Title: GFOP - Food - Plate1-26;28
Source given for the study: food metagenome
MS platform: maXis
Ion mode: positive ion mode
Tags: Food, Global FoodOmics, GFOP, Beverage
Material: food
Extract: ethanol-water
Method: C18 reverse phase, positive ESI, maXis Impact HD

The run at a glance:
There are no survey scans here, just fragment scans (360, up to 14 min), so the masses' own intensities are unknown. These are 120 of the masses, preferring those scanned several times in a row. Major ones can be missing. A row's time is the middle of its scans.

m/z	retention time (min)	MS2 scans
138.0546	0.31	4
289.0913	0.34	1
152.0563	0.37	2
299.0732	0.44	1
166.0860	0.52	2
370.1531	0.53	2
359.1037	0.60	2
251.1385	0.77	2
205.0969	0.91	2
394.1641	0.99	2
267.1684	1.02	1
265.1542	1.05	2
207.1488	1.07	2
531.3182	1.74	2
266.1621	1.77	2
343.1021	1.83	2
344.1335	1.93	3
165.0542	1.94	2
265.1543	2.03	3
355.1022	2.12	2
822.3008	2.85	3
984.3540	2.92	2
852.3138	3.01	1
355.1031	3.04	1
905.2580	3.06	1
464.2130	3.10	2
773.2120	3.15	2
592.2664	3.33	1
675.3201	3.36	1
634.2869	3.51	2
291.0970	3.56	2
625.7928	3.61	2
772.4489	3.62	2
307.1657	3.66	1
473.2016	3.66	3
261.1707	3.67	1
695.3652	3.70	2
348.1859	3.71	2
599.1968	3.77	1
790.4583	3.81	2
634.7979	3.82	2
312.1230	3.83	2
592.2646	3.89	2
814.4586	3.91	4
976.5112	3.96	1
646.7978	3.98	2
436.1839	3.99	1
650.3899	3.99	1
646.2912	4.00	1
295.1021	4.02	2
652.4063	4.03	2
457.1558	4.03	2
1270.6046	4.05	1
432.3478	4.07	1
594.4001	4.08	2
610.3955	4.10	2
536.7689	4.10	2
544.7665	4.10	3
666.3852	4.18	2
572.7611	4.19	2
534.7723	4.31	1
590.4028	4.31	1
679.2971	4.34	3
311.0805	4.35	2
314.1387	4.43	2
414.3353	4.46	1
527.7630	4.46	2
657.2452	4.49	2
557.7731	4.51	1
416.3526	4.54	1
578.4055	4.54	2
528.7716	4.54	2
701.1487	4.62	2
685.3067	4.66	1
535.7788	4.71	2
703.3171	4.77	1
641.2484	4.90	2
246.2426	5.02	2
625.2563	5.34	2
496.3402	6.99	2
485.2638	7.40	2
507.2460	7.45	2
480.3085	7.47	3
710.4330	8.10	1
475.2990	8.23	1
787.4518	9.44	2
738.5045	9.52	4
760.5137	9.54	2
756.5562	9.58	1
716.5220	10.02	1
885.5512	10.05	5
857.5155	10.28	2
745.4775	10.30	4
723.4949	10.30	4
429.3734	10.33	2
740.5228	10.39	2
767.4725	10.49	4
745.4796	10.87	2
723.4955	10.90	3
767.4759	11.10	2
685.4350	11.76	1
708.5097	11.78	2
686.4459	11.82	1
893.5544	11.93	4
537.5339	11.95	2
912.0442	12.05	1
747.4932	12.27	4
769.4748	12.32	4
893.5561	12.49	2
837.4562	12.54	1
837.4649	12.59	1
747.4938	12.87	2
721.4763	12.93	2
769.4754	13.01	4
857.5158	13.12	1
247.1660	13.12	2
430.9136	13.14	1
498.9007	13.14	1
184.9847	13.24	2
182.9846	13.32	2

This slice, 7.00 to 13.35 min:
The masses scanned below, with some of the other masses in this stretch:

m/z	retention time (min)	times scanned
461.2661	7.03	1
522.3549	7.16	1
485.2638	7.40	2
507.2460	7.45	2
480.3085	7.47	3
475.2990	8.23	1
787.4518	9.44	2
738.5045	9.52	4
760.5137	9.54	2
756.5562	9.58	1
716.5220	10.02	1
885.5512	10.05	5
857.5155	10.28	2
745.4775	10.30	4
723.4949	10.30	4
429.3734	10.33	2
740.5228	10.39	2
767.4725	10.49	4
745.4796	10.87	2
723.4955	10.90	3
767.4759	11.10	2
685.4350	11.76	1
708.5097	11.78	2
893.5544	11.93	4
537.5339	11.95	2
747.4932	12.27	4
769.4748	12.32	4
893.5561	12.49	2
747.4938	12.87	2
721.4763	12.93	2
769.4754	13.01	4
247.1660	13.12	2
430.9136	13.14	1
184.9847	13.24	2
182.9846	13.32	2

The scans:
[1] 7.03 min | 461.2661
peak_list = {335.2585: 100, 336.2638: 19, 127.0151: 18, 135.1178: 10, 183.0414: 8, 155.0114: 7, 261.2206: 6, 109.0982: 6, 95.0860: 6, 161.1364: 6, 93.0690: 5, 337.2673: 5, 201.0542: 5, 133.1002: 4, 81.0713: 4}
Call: Likely formula C23H41O7P ([M+H]+, ion C23H42O7P+). Class: Glycerophospholipids.
Peak formulas, by exact mass: 93.0690: C7H9+; 95.0860: C7H11+; 127.0151: C2H8O4P+; 133.1002: C10H13+; 183.0414: C5H12O5P+; 201.0542: C12H9O3+; 261.2206: C18H29O+; 335.2585: C21H35O3+ (C2H7O4P lost)
Ranked candidates for C23H41O7P [M+H]+: CCC=CCC=CCC=CCCCCCCCC(=O)OCC(O)COP(=O)(O)OCC: 0.44; CCC=CCC=CCC=CCCCCCCCC(=O)OC(CO)COP(=O)(O)OCC (in silico): 0.04; not listed: 0.52

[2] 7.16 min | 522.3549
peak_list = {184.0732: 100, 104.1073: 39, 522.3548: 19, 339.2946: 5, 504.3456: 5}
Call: The ion is C26H53NO7P+. Class: Glycerophospholipids.
Peak formulas, by exact mass: 104.1073: C5H14NO+; 184.0732: C5H15NO4P+; 504.3456: C26H51NO6P+ (H2O lost); 522.3548: precursor

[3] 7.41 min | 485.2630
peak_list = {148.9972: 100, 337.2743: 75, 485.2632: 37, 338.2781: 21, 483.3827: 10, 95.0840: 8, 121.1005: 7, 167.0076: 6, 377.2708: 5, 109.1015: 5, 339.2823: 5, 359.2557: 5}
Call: [M+Na]+ of C23H43O7P; a weak lead is CCCCCC=CCC=CCCCCCCCC(=O)OCC(O)COP(=O)(O)OCC or something close to it. Class: Glycerophospholipids.
Peak formulas, by exact mass: 109.1015: C8H13+; 121.1005: C9H13+; 148.9972: C2H7NaO4P+; 167.0076: C2H9NaO5P+; 337.2743: C21H37O3+ (C2H6NaO4P lost); 359.2557: C21H36NaO3+ (C2H7O4P lost); 485.2632: precursor
Ranked candidates for C23H43O7P [M+Na]+: CCCCCC=CCC=CCCCCCCCC(=O)OCC(O)COP(=O)(O)OCC: 0.35; CCCCCC=CCC=CCCCCCCCC(=O)OCC(O)COP(=O)(OC)OC (in silico): 0.07; not listed: 0.58

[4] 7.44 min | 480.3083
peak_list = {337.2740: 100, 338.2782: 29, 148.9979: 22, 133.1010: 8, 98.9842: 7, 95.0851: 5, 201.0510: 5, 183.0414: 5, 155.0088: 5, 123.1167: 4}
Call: Elutes with scan 3, and together they fit one molecule, C23H43O7P, as [M+Na]+ there and [M+NH4]+ here. The ion is then C23H47NO7P+.
Peak formulas, by exact mass: 95.0851: C7H11+; 98.9842: H4O4P+; 123.1167: C9H15+; 133.1010: C10H13+; 183.0414: C5H12O5P+; 201.0510: C5H14O6P+; 337.2740: C21H37O3+
Ranked candidates for C23H43O7P [M+NH4]+: CCCCCC=CCC=CCCCCCCCC(=O)OCC(O)COP(=O)(O)OCC: 0.49; CCCCCC=CCC=CCCCCCCCC(=O)OC(CO)COP(=O)(O)OCC (in silico): 0.04; not listed: 0.47

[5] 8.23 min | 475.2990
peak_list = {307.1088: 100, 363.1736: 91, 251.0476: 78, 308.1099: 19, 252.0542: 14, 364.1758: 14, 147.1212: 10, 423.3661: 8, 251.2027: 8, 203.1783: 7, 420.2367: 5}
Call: Likely formula C28H43O4P ([M+H]+, ion C28H44O4P+).

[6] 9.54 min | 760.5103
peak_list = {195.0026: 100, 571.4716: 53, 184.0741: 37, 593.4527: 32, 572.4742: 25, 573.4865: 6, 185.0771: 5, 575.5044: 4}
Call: Fragments are those of a phosphatidylglycerol (or its isomer BMP). Mass fits PG 34:4, C40H71O10P, as [M+NH4]+.
Peak formulas, by exact mass: 571.4716: C37H63O4+; 573.4865: C37H65O4+ (C3H10NO6P lost); 575.5044: C37H67O4+ (C3H8NO6P lost)

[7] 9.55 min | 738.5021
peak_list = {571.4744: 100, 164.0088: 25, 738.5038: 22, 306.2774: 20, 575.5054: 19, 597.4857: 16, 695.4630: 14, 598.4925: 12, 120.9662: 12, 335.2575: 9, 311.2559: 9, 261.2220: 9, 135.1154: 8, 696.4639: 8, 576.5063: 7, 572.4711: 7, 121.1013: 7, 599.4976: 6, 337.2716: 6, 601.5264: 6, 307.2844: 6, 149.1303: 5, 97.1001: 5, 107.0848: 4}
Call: Likely formula C41H72NO8P ([M+H]+, ion C41H73NO8P+).
Peak formulas, by exact mass: 97.1001: C7H13+; 107.0848: C8H11+; 121.1013: C9H13+; 261.2220: C18H29O+; 306.2774: C20H36NO+; 311.2559: C19H35O3+; 335.2575: C21H35O3+; 337.2716: C21H37O3+; 571.4744: C40H61NO+•; 597.4857: C39H65O4+ (C2H8NO4P lost); 598.4925: C35H69NO4P+ (C6H4O4 lost); 695.4630: C39H68O8P+ (C2H5N lost); 738.5038: precursor

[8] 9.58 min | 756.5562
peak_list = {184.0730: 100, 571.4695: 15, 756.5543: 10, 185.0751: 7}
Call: [M+H]+ of PC 34:3, C42H78NO8P (rule-based lipid annotation).
Peak formulas, by exact mass: 184.0730: C5H15NO4P+; 571.4695: C37H63O4+; 756.5543: precursor

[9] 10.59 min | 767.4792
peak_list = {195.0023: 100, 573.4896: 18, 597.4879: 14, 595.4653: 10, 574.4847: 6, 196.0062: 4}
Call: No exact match. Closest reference: PG 36:2 ([M+Na]+ 797.5303), shifted by -30.0470 (-C2H6). Ion C40H73NaO10P+, neutral C40H73O10P. The link is tentative.
Peak formulas, by exact mass: 195.0023: C3H9NaO6P+

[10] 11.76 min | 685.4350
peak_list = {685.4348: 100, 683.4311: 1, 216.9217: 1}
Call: The ion is C42H63NaO4P+. Another ion of the same compound would help confirm this.

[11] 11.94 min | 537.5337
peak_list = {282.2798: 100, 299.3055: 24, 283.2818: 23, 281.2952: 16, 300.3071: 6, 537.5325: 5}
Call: [M+H]+ of C34H68N2O2; a weak lead is N-[2-(hexadecanoylamino)ethyl]hexadecanamide, CCCCCCCCCCCCCCCC(=O)NCCNC(=O)CCCCCCCCCCCCCCC or something close to it.
Peak formulas, by exact mass: 281.2952: C18H37N2+; 282.2798: C18H36NO+; 299.3055: C18H39N2O+; 537.5325: precursor

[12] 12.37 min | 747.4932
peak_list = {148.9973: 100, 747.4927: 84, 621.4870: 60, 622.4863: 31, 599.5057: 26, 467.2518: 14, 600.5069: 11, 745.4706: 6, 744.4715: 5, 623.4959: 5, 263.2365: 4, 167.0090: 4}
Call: [M+Na]+ of C41H73O8P; a weak lead is CCCCCC=CCC=CCCCCCCCC(=O)OCC(COP(=O)(O)OCC)OC(=O)CCCCCCCC=CCC=CCCCCC or something close to it. Class: Glycerophospholipids.
Peak formulas, by exact mass: 148.9973: C2H7NaO4P+; 263.2365: C18H31O+; 467.2518: C23H41NaO6P+; 747.4927: precursor

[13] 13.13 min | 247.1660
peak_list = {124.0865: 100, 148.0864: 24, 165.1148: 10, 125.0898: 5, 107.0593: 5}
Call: Best ion formula, uncertain: C12H19N6+.
Peak formulas, by exact mass: 107.0593: C6H7N2+ (C6H12N4 lost); 124.0865: C6H10N3+ (C6H9N3 lost); 148.0864: C8H10N3+ (C4H9N3 lost)

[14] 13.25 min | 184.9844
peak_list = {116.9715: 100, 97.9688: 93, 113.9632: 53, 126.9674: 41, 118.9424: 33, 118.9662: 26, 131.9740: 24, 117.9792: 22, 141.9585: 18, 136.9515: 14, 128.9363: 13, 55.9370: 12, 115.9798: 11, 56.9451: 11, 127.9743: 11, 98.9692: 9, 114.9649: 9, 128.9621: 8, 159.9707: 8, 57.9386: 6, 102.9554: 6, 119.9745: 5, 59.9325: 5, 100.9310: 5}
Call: Reads as inorganic or metal-containing ion.

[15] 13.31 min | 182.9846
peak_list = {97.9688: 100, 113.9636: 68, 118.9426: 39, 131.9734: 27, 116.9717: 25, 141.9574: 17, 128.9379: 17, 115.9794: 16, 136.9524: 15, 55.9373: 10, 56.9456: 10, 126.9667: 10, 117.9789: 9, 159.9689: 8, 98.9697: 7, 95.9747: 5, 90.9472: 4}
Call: Reads as inorganic or metal-containing ion.

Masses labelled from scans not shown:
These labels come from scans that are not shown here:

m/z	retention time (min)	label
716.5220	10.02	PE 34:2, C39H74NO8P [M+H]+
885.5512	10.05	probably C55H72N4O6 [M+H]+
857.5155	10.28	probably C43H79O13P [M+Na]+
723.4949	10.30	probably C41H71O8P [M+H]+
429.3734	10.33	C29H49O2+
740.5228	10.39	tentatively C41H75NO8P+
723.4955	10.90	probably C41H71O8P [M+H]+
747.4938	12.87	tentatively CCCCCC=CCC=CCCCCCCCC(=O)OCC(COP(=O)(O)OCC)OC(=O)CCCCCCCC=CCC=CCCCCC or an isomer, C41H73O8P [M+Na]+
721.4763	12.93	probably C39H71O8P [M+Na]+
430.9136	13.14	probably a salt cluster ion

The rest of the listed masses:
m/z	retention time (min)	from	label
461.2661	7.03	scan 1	probably C23H41O7P [M+H]+
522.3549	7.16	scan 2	C26H53NO7P+
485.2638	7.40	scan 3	tentatively CCCCCC=CCC=CCCCCCCCC(=O)OCC(O)COP(=O)(O)OCC or an isomer, C23H43O7P [M+Na]+
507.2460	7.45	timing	probably [M+2Na-H]+ of the molecule that gives 485.2638 (tentatively CCCCCC=CCC=CCCCCCCCC(=O)OCC(O)COP(=O)(O)OCC or an isomer)
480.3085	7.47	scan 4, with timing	probably [M+NH4]+ of the molecule that gives 485.2638 (tentatively CCCCCC=CCC=CCCCCCCCC(=O)OCC(O)COP(=O)(O)OCC or an isomer)
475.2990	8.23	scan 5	probably C28H43O4P [M+H]+
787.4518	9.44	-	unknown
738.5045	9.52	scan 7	probably C41H72NO8P [M+H]+
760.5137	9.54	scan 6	PG 34:4 or its isomer BMP, C40H71O10P [M+NH4]+
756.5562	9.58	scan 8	PC 34:3, C42H78NO8P [M+H]+
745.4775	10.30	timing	probably [M+Na]+ of the molecule that gives 723.4949 (C41H71O8P)
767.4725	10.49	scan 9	probably C40H73O10P [M+Na]+
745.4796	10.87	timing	probably [M+Na]+ of the molecule that gives 723.4955 (C41H71O8P)
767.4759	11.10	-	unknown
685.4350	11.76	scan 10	probably C42H63NaO4P+
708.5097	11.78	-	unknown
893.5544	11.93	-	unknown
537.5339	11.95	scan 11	tentatively N-[2-(hexadecanoylamino)ethyl]hexadecanamide or an isomer, C34H68N2O2 [M+H]+, usually a lab contaminant
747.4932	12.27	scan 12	tentatively CCCCCC=CCC=CCCCCCCCC(=O)OCC(COP(=O)(O)OCC)OC(=O)CCCCCCCC=CCC=CCCCCC or an isomer, C41H73O8P [M+Na]+
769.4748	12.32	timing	probably [M+2Na-H]+ of the molecule that gives 747.4932 (C41H73O8P)
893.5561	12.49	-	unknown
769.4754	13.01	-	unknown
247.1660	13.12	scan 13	tentatively C12H19N6+
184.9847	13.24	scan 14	probably an inorganic or metal-containing ion
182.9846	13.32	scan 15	probably an inorganic or metal-containing ion

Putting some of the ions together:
- At 7.40 min, 3 masses probably come from one molecule, tentatively CCCCCC=CCC=CCCCCCCCC(=O)OCC(O)COP(=O)(O)OCC or an isomer (C23H43O7P): 485.2638 [M+Na]+, 480.3085 [M+NH4]+ and 507.2460 [M+2Na-H]+.
- At 10.30 min, 2 masses probably come from one molecule, C41H71O8P: 723.4949 [M+H]+ and 745.4775 [M+Na]+.
- At 10.90 min, 2 masses probably come from one molecule, C41H71O8P: 723.4955 [M+H]+ and 745.4796 [M+Na]+.
- At 12.27 min, 2 masses probably come from one molecule, tentatively CCCCCC=CCC=CCCCCCCCC(=O)OCC(COP(=O)(O)OCC)OC(=O)CCCCCCCC=CCC=CCCCCC or an isomer (C41H73O8P): 747.4932 [M+Na]+ and 769.4748 [M+2Na-H]+.